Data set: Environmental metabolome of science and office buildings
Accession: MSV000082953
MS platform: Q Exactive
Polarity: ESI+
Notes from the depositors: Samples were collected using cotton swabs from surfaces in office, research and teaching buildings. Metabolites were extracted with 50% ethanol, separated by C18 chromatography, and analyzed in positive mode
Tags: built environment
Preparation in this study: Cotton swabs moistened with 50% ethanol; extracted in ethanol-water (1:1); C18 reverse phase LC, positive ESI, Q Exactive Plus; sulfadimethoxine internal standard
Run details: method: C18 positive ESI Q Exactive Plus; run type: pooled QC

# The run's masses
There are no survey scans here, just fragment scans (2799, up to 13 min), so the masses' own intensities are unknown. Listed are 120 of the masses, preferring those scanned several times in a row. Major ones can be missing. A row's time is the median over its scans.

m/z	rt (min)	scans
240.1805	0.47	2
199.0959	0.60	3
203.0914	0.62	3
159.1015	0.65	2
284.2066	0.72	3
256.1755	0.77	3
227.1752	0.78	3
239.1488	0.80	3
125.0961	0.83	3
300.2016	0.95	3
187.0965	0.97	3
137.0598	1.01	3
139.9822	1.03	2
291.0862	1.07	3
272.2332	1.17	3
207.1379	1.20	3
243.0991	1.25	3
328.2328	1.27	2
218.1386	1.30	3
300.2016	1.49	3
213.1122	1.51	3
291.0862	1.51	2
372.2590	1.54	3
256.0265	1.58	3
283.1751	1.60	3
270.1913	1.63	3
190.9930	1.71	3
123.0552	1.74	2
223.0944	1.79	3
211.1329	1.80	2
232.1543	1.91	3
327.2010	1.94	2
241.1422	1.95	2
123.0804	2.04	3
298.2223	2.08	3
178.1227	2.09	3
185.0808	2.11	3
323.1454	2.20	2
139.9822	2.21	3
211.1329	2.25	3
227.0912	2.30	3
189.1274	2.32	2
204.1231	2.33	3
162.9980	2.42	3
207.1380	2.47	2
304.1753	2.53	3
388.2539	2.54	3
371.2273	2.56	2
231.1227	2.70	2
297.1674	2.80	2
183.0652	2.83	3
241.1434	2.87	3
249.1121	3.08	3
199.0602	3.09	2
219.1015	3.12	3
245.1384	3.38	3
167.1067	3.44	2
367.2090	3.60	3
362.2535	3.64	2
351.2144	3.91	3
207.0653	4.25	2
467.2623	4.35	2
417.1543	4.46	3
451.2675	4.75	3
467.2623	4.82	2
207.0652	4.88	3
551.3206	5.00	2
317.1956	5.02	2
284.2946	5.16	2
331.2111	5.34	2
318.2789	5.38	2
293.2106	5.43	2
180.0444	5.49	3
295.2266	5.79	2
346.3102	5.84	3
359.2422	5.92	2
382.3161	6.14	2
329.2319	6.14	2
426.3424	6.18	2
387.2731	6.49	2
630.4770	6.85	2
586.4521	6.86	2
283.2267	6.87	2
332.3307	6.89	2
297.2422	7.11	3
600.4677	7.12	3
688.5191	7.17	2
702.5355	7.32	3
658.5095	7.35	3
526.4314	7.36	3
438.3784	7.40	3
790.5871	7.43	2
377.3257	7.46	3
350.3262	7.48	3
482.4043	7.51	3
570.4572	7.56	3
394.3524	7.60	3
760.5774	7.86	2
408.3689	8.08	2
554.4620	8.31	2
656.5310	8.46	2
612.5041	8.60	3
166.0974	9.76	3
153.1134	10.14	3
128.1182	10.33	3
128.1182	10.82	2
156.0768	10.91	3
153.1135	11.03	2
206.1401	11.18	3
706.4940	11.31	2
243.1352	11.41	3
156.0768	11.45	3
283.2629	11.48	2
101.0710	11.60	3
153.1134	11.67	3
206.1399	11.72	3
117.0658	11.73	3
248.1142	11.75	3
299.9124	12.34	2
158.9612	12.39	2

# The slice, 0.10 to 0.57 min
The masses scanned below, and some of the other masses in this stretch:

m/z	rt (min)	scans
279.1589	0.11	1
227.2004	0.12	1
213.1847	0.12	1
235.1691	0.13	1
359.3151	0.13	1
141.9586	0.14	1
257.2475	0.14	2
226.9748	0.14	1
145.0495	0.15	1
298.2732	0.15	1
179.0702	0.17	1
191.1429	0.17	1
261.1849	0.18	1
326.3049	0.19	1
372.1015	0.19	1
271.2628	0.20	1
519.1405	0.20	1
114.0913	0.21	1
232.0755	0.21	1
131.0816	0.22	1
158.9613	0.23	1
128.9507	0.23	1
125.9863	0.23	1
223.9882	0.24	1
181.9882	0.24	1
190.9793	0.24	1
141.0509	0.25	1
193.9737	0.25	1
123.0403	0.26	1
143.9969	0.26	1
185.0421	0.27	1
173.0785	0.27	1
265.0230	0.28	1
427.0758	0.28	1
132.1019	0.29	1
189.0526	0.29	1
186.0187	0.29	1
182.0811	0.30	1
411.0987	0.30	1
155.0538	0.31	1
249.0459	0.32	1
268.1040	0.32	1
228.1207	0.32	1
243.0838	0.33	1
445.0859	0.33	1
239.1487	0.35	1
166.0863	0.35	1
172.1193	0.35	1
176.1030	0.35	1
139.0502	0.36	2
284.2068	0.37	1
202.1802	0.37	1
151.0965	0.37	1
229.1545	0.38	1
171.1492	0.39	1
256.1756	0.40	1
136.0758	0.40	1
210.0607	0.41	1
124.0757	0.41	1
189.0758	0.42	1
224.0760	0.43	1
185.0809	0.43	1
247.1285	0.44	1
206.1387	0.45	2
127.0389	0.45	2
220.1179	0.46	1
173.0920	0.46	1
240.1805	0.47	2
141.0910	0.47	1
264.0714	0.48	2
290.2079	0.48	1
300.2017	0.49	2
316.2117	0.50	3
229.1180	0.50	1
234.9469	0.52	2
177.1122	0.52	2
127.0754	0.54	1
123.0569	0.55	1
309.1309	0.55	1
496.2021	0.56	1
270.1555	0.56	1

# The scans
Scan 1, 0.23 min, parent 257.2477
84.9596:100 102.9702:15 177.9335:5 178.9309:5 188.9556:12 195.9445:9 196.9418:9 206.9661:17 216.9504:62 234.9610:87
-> Best ion formula, uncertain: C16H33O2+. A better scan would help confirm this. Some main peaks are unassigned, so the spectrum may be mixed.

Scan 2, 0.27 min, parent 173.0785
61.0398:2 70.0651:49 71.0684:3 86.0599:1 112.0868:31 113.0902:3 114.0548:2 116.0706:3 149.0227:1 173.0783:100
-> Small ions: 116.0706 C5H10NO2+, 112.0868 C5H10N3+, 70.0651 C4H8N+. Commonly read as 70.0651 (proline immonium), though other structures fit.

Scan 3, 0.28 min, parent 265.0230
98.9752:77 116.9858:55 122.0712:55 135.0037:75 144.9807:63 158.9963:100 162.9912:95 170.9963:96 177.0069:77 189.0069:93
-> Probably not a sample metabolite as such: calcium adduct ion, CaC7H13O8+.

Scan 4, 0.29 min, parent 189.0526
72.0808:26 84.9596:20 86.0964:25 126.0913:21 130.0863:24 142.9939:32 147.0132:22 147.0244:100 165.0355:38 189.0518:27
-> Small ions: 72.0808 C4H10N+.

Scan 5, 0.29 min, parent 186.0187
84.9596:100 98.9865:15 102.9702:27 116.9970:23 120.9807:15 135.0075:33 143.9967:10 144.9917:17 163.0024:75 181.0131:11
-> Probably not a sample metabolite as such: calcium adduct ion, CaC4H8N3O3+.

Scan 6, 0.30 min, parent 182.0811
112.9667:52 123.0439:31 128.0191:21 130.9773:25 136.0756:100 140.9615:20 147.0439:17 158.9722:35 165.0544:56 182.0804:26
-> Tentatively Tyrosine, NC(Cc1ccc(O)cc1)C(=O)O (C9H11NO3, [M+H]+).
Annotated peaks:
123.0439 C7H7O2+ (C2H5NO lost)
136.0756 C8H10NO+ (CH2O2 lost)
147.0439 C9H7O2+ (H2O + NH3 lost)
165.0544 C9H9O3+ (NH3 lost)
182.0804 C9H12NO3+ (precursor)
Chance of each structure for C9H11NO3 [M+H]+:
0.65 Tyrosine, NC(Cc1ccc(O)cc1)C(=O)O
0.35 not listed

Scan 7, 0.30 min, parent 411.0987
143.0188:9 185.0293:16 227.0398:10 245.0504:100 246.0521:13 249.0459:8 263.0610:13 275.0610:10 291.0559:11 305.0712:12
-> Candidate ion formulas, none certain: C12H19N4O12+ 0.47.

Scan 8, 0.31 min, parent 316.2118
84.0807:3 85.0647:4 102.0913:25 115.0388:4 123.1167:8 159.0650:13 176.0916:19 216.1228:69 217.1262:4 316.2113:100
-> Tentatively COC(=O)CCC(=O)OCCN1C(C)(C)CC(O)CC1(C)C (C16H29NO5, [M+H]+).
Annotated peaks:
84.0807 C5H10N+
85.0647 C5H9O+
102.0913 C5H12NO+
115.0388 C5H7O3+
123.1167 C9H15+
159.0650 C7H11O4+
176.0916 C7H14NO4+
216.1228 C10H18NO4+
316.2113 C16H30NO5+ (precursor)
Chance of each structure for C16H29NO5 [M+H]+:
0.65 COC(=O)CCC(=O)OCCN1C(C)(C)CC(O)CC1(C)C
0.06 C=C(CC(=O)OC)OOCCN1C(C)(C)CC(O)CC1(C)C
0.03 COC(=O)CCC(=O)OCCN1C(C)(C)CCC(O)C1(C)C
0.26 not listed

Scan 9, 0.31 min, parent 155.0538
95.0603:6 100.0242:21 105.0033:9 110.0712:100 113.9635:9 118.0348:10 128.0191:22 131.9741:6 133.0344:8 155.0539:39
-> Best ion formula, uncertain: C3H8N4NaO2+. Some main peaks are unassigned, so the spectrum may be mixed.

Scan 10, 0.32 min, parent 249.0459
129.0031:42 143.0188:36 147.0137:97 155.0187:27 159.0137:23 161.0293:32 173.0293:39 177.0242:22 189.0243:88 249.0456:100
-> Mass differences fit C2H4O2 to 189.0243.

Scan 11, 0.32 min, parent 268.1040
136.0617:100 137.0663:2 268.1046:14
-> [M+H]+ of C10H13N5O4; a weak lead is Adenosine, Nc1ncnc2c1ncn2C1OC(CO)C(O)C1O or something close to it.
Annotated peaks:
136.0617 C5H6N5+
268.1046 C10H14N5O4+ (precursor)
Chance of each structure for C10H13N5O4 [M+H]+:
0.36 Adenosine, Nc1ncnc2c1ncn2C1OC(CO)C(O)C1O
0.05 2-(hydroxymethyl)-5-(2-imino-1H-purin-9-yl)oxolane-3,4-diol, N=c1nc2c(c[nH]1)ncn2C1OC(CO)C(O)C1O
0.59 not listed

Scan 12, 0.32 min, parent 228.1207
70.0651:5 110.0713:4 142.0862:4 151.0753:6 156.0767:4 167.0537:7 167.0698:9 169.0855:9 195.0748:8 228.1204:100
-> Best ion formula, uncertain: C9H19NNaO4+. Another ion of the same compound would help confirm this.

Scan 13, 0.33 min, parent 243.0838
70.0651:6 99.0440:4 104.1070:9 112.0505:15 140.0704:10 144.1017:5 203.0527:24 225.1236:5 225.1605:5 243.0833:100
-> Small ions: 140.0704 C7H10NO2+, 112.0505 C4H6N3O+, 99.0440 C5H7O2+, 70.0651 C4H8N+. Commonly read as 70.0651 (proline immonium), though other structures fit.

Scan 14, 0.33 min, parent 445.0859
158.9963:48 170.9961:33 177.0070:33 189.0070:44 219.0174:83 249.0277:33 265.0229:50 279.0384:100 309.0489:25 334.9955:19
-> Mass differences fit C6H12O6 to 265.0229.

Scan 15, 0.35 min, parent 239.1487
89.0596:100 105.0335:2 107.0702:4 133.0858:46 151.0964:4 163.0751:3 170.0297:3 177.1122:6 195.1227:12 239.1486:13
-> [M+H]+ of C10H22O6, probably pentaethylene glycol, OCCOCCOCCOCCOCCO.
Annotated peaks:
89.0596 C4H9O2+ (piece *CCOCCO)
107.0702 C4H11O3+ (piece *OCCOCCO)
133.0858 C6H13O3+ (piece *CCOCCOCCO)
151.0964 C6H15O4+ (piece *OCCOCCOCCO)
177.1122 C8H17O4+ (piece *CCOCCOCCOCCO)
195.1227 C8H19O5+ (C2H4O lost)
239.1486 C10H23O6+ (precursor)
Chance of each structure for C10H22O6 [M+H]+:
0.89 pentaethylene glycol, OCCOCCOCCOCCOCCO
0.11 not listed

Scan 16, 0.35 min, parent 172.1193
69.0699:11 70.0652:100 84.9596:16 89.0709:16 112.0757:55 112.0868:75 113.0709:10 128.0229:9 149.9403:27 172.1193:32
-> Likely formula C6H13N5O ([M+H]+, ion C6H14N5O+).
Annotated peaks:
70.0652 C4H8N+
89.0709 C3H9N2O+ (C3H5N3 lost)
112.0868 C5H10N3+ (CH4N2O lost)
113.0709 C5H9N2O+ (CH5N3 lost)
172.1193 C6H14N5O+ (precursor)

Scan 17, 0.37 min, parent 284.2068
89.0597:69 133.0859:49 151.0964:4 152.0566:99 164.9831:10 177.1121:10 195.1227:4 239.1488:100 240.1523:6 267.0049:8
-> Best ion formula, uncertain: C12H30NO6+.
Annotated peaks:
89.0597 C4H9O2+
133.0859 C6H13O3+
195.1227 C8H19O5+ (C4H11NO lost)
239.1488 C10H23O6+ (C2H7N lost)
Chance of each structure for C12H26O6 [M+NH4]+:
0.26 3,6,9,12,15-Pentaoxaheptadecan-1-ol, CCOCCOCCOCCOCCOCCO
0.74 not listed

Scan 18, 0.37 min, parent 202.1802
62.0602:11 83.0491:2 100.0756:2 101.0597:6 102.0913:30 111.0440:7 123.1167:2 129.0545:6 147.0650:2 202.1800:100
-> Tentatively 4-Hydroxy-1-(2-hydroxyethyl)-2,2,6,6-tetramethylpiperidine, CC1(C)CC(O)CC(C)(C)N1CCO (C11H23NO2, [M+H]+).
Annotated peaks:
62.0602 C2H8NO+
83.0491 C5H7O+
100.0756 C5H10NO+
101.0597 C5H9O2+
102.0913 C5H12NO+
123.1167 C9H15+
202.1800 C11H24NO2+ (precursor)
Chance of each structure for C11H23NO2 [M+H]+:
0.52 4-Hydroxy-1-(2-hydroxyethyl)-2,2,6,6-tetramethylpiperidine, CC1(C)CC(O)CC(C)(C)N1CCO
0.06 1-hydroxy-2,2,6-trimethyl-6-propylpiperidin-4-ol, CCCC1(C)CC(O)CC(C)(C)N1O
0.05 1-(2-hydroxyethyl)-2,2,5,5-tetramethylpiperidin-4-ol, CC1(C)CN(CCO)C(C)(C)CC1O
0.04 1-(methoxymethyl)-2,2,6,6-tetramethylpiperidin-4-ol, COCN1C(C)(C)CC(O)CC1(C)C
0.33 not listed

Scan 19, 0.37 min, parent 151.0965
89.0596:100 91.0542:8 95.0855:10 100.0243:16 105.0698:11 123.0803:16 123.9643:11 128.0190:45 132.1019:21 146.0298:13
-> Tentatively Triethylene glycol, OCCOCCOCCO (C6H14O4, [M+H]+).

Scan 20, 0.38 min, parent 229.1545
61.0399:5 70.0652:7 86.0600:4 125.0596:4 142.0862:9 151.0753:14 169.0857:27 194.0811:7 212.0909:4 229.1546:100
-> Best ion formula, uncertain: C11H21N2O3+.
Annotated peaks:
70.0652 C4H8N+
86.0600 C4H8NO+
125.0596 C7H9O2+
142.0862 C7H12NO2+ (C4H9NO lost)
151.0753 C9H11O2+
169.0857 C9H13O3+ (C2H8N2 lost)
229.1546 C11H21N2O3+ (precursor)

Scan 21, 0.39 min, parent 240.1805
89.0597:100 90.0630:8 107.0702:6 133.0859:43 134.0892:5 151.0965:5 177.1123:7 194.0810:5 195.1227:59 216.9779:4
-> [M+NH4]+ of C10H22O5, probably 3,6,9,12-Tetraoxatetradecan-1-ol, CCOCCOCCOCCOCCO.
Annotated peaks:
89.0597 C4H9O2+
107.0702 C4H11O3+ (piece *OCCOCCO)
151.0965 C6H15O4+ (piece *OCCOCCOCCO)
177.1123 C8H17O4+
195.1227 C8H19O5+ (C2H7N lost)
Chance of each structure for C10H22O5 [M+NH4]+:
0.74 3,6,9,12-Tetraoxatetradecan-1-ol, CCOCCOCCOCCOCCO
0.26 not listed

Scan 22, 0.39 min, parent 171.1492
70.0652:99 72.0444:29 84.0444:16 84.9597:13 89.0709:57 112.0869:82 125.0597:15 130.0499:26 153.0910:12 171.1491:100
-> Likely formula C9H18N2O ([M+H]+, ion C9H19N2O+).
Annotated peaks:
70.0652 C4H8N+
72.0444 C3H6NO+ (C6H13N lost)
84.0444 C4H6NO+ (C5H13N lost)
89.0709 C3H9N2O+ (C6H10 lost)
171.1491 C9H19N2O+ (precursor)

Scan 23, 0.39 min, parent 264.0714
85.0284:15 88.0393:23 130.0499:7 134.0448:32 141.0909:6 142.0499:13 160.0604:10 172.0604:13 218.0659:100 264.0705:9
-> Tentatively 2-[bis(carboxymethyl)amino]pentanedioic acid, O=C(O)CCC(C(=O)O)N(CC(=O)O)CC(=O)O (C9H13NO8, [M+H]+).
Annotated peaks:
85.0284 C4H5O2+
88.0393 C3H6NO2+
130.0499 C5H8NO3+
134.0448 C4H8NO4+
142.0499 C6H8NO3+
160.0604 C6H10NO4+
172.0604 C7H10NO4+ (C2H4O4 lost)
218.0659 C8H12NO6+ (CH2O2 lost)
264.0705 C9H14NO8+ (precursor)
Chance of each structure for C9H13NO8 [M+H]+:
0.53 2-[bis(carboxymethyl)amino]pentanedioic acid, O=C(O)CCC(C(=O)O)N(CC(=O)O)CC(=O)O
0.05 2-[bis(formyloxymethyl)amino]pentanedioic acid, O=COCN(COC=O)C(CCC(=O)O)C(=O)O
0.42 not listed

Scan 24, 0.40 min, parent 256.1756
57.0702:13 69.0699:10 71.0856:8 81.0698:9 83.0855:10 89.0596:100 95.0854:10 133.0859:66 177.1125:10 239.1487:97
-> Appears at about the same time as scan 15, and together they fit one molecule, C10H22O6, as [M+H]+ there and [M+NH4]+ here. Tentatively pentaethylene glycol, OCCOCCOCCOCCOCCO (C10H22O6, [M+NH4]+).
Annotated peaks:
57.0702 C4H9+
69.0699 C5H9+
71.0856 C5H11+
81.0698 C6H9+
83.0855 C6H11+
89.0596 C4H9O2+
95.0854 C7H11+
133.0859 C6H13O3+
177.1125 C8H17O4+
239.1487 C10H23O6+ (NH3 lost)
Chance of each structure for C10H22O6 [M+NH4]+:
0.62 pentaethylene glycol, OCCOCCOCCOCCOCCO
0.38 not listed

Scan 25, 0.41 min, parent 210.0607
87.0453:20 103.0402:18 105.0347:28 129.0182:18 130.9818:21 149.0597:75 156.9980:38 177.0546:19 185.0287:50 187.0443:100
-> Likely formula C6H8O7 ([M+NH4]+, ion C6H12NO7+). Some main peaks are unassigned, so the spectrum may be mixed.

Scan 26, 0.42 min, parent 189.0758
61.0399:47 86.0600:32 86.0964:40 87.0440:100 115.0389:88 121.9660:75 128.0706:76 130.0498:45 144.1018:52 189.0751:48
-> Small ions: 130.0498 C5H8NO3+, 128.0706 C6H10NO2+, 115.0389 C5H7O3+, 87.0440 C4H7O2+, 86.0600 C4H8NO+.

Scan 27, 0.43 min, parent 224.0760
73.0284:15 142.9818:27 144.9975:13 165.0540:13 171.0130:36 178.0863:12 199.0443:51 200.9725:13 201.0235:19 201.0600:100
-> Small ions: 73.0284 C3H5O2+.

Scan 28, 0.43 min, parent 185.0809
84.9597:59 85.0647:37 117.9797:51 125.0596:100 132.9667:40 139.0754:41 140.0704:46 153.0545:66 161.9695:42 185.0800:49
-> Mass differences fit CH4O to 153.0545, CH2O2 to 139.0754, C2H4O2 to 125.0596. Small ions: 153.0545 C8H9O3+, 140.0704 C7H10NO2+, 139.0754 C8H11O2+, 125.0596 C7H9O2+, 85.0647 C5H9O+.

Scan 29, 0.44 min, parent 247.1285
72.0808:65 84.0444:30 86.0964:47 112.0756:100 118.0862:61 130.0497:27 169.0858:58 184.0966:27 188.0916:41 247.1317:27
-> Likely formula C10H18N2O5 ([M+H]+, ion C10H19N2O5+).
Annotated peaks:
72.0808 C4H10N+
84.0444 C4H6NO+
86.0964 C5H12N+
112.0756 C6H10NO+
118.0862 C5H12NO2+
130.0497 C5H8NO3+
169.0858 C9H13O3+ (CH6N2O2 lost)
184.0966 C9H14NO3+ (CH5NO2 lost)
188.0916 C8H14NO4+ (C2H5NO lost)
247.1317 C10H19N2O5+ (precursor)
Chance of each structure for C10H18N2O5 [M+H]+:
0.10 gamma-glutamylvaline, CC(C)C(NC(=O)CCC(N)C(=O)O)C(=O)O
0.90 not listed

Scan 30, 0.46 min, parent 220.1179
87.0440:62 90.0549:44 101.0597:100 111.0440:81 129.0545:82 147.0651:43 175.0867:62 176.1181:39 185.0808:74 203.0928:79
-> Ion formula C9H18NO5+; adduct and structure open.
Annotated peaks:
87.0440 C4H7O2+
90.0549 C3H8NO2+
101.0597 C5H9O2+
111.0440 C6H7O2+
129.0545 C6H9O3+ (C3H9NO2 lost)
147.0651 C6H11O4+ (C3H7NO lost)
185.0808 C9H13O4+ (H2O + NH3 lost)

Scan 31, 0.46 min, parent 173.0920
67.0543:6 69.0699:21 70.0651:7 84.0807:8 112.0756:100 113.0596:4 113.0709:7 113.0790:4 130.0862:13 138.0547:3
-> Ion formula C7H13N2O3+; adduct and structure open.
Annotated peaks:
67.0543 C5H7+
69.0699 C5H9+
70.0651 C4H8N+
84.0807 C5H10N+ (C2H3NO3 lost)
112.0756 C6H10NO+ (CH3NO2 lost)
113.0596 C6H9O2+ (CH4N2O lost)
113.0709 C5H9N2O+ (C2H4O2 lost)
130.0862 C6H12NO2+ (HNCO lost)

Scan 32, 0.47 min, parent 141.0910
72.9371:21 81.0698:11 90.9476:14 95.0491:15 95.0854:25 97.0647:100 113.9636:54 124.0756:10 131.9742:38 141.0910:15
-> Ion formula C8H13O2+; adduct and structure open.
Annotated peaks:
81.0698 C6H9+ (C2H4O2 lost)
95.0491 C6H7O+ (C2H6O lost)
95.0854 C7H11+ (CH2O2 lost)
97.0647 C6H9O+ (C2H4O lost)
141.0910 C8H13O2+ (precursor)

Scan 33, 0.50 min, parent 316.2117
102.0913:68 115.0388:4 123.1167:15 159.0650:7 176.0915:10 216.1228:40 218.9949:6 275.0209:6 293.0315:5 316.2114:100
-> Tentatively COC(=O)CCC(=O)OCCN1C(C)(C)CC(O)CC1(C)C (C16H29NO5, [M+H]+).
Annotated peaks:
102.0913 C5H12NO+
115.0388 C5H7O3+
123.1167 C9H15+
159.0650 C7H11O4+
176.0915 C7H14NO4+
216.1228 C10H18NO4+
316.2114 C16H30NO5+ (precursor)
Chance of each structure for C16H29NO5 [M+H]+:
0.59 COC(=O)CCC(=O)OCCN1C(C)(C)CC(O)CC1(C)C
0.07 C=C(CC(=O)OC)OOCCN1C(C)(C)CC(O)CC1(C)C
0.05 COC(=O)CCC(=O)OCCN1C(C)(C)CCC(O)C1(C)C
0.29 not listed

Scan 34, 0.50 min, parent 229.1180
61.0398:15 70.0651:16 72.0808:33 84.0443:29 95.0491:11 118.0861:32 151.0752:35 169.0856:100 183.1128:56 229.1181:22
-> Appears at about the same time as scan 29, and together they fit one molecule, C10H18N2O5, as [M+H]+ there and [M+H-H2O]+ here. The ion is then C10H17N2O4+.
Annotated peaks:
70.0651 C4H8N+
72.0808 C4H10N+
84.0443 C4H6NO+
95.0491 C6H7O+
118.0861 C5H12NO2+
151.0752 C9H11O2+ (CH6N2O2 lost)
169.0856 C9H13O3+ (CH4N2O lost)
183.1128 C9H15N2O2+ (CH2O2 lost)
229.1181 C10H17N2O4+ (precursor)

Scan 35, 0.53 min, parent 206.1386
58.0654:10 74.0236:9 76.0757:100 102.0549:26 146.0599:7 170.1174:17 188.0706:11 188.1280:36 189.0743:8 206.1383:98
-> Dexpanthenol, C9H19NO4, [M+H]+, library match (level 2). SMILES CC(C)(CO)C(O)C(=O)NCCCO.
Annotated peaks:
58.0654 C3H8N+
74.0236 C2H4NO2+
76.0757 C3H10NO+
102.0549 C4H8NO2+ (piece *C(=O)NCCCO)
170.1174 C9H16NO2+ (2 H2O lost)
188.1280 C9H18NO3+ (H2O lost)
206.1383 C9H20NO4+ (precursor)

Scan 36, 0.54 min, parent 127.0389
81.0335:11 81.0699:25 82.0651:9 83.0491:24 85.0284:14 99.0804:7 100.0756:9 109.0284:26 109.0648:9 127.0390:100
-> Ion formula C6H7O3+; adduct and structure open.
Annotated peaks:
81.0335 C5H5O+ (CH2O2 lost)
83.0491 C5H7O+ (CO2 lost)
85.0284 C4H5O2+ (C2H2O lost)
109.0284 C6H5O2+ (H2O lost)
127.0390 C6H7O3+ (precursor)

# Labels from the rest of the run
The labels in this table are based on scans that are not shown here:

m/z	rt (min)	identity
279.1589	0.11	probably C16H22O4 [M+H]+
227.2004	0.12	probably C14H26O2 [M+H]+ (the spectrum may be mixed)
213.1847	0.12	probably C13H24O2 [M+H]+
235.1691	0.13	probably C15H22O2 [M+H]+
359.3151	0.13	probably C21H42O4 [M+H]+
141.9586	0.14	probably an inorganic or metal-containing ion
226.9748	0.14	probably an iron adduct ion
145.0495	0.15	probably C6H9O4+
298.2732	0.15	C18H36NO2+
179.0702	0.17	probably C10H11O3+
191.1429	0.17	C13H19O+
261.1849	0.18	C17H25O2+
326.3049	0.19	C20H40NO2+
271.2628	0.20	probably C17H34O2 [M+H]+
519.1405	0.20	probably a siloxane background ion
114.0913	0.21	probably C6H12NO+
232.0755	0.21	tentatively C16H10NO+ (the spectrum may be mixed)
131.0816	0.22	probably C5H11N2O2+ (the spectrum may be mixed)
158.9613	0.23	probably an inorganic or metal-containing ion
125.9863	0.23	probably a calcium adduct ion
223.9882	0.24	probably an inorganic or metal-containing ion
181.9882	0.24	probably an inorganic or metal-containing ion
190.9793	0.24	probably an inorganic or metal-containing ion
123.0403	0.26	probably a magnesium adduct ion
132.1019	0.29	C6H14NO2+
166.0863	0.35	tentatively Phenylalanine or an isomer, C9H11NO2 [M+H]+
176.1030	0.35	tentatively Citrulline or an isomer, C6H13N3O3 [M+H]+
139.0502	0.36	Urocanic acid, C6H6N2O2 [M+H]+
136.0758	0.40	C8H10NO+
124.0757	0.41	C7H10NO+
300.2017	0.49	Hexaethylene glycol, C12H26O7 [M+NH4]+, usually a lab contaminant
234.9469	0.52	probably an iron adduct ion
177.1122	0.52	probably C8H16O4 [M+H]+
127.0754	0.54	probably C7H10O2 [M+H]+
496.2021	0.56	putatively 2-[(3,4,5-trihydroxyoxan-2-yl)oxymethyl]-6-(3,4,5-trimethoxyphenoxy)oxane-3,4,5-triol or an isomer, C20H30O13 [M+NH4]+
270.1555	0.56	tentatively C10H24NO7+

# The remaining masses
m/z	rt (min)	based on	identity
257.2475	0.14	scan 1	tentatively C16H33O2+ (the spectrum may be mixed)
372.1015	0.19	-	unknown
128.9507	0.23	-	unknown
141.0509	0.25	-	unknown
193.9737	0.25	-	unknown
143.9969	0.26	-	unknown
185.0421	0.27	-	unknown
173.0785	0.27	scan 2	unknown
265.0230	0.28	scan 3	probably a calcium adduct ion
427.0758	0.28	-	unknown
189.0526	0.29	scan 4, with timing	probably [M+K]+ of the molecule that gives 151.0965 (tentatively Triethylene glycol), usually a lab contaminant
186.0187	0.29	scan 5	probably a calcium adduct ion
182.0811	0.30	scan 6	tentatively Tyrosine, C9H11NO3 [M+H]+
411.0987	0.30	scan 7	unknown
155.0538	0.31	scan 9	tentatively C3H8N4NaO2+ (the spectrum may be mixed)
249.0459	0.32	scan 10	unknown
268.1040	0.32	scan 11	tentatively Adenosine or an isomer, C10H13N5O4 [M+H]+
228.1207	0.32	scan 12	tentatively C9H19NNaO4+
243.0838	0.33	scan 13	unknown
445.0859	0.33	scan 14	unknown
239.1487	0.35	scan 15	likely pentaethylene glycol, C10H22O6 [M+H]+, usually a lab contaminant
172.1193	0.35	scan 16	probably C6H13N5O [M+H]+
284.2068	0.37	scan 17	tentatively C12H30NO6+
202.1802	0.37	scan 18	tentatively 4-Hydroxy-1-(2-hydroxyethyl)-2,2,6,6-tetramethylpiperidine, C11H23NO2 [M+H]+, usually a lab contaminant
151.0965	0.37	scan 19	tentatively Triethylene glycol, C6H14O4 [M+H]+, usually a lab contaminant
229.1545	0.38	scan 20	tentatively C11H21N2O3+
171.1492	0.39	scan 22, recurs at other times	probably C9H18N2O [M+H]+ (perhaps background, or a peak's tail)
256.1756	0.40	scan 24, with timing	probably [M+NH4]+ of the molecule that gives 239.1487 (likely pentaethylene glycol), usually a lab contaminant
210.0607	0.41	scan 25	probably C6H8O7 [M+NH4]+ (the spectrum may be mixed)
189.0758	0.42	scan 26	unknown
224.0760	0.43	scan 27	unknown
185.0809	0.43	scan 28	unknown
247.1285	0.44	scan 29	probably C10H18N2O5 [M+H]+
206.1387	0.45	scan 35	putatively Dexpanthenol, C9H19NO4 [M+H]+
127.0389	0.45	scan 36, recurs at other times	C6H7O3+ (perhaps background, or a peak's tail)
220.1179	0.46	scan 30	C9H18NO5+
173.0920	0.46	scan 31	C7H13N2O3+
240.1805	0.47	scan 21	likely 3,6,9,12-Tetraoxatetradecan-1-ol, C10H22O5 [M+NH4]+, usually a lab contaminant
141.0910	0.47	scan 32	C8H13O2+
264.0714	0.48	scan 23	tentatively 2-[bis(carboxymethyl)amino]pentanedioic acid, C9H13NO8 [M+H]+
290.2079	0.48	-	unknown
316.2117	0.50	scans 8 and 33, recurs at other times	tentatively COC(=O)CCC(=O)OCCN1C(C)(C)CC(O)CC1(C)C, C16H29NO5 [M+H]+, usually a lab contaminant (perhaps background, or a peak's tail)
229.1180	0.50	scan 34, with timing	probably [M+H-H2O]+ of the molecule that gives 247.1285 (C10H18N2O5)
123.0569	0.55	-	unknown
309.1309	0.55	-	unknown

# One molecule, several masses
- At 0.35 min, 2 masses probably come from one molecule, likely pentaethylene glycol (C10H22O6), usually a lab contaminant: 239.1487 [M+H]+ and 256.1756 [M+NH4]+.
- At 0.37 min, 2 masses probably come from one molecule, tentatively Triethylene glycol (C6H14O4), usually a lab contaminant: 151.0965 [M+H]+ and 189.0526 [M+K]+.
- At 0.44 min, 2 masses probably come from one molecule, C10H18N2O5: 247.1285 [M+H]+ and 229.1180 [M+H-H2O]+.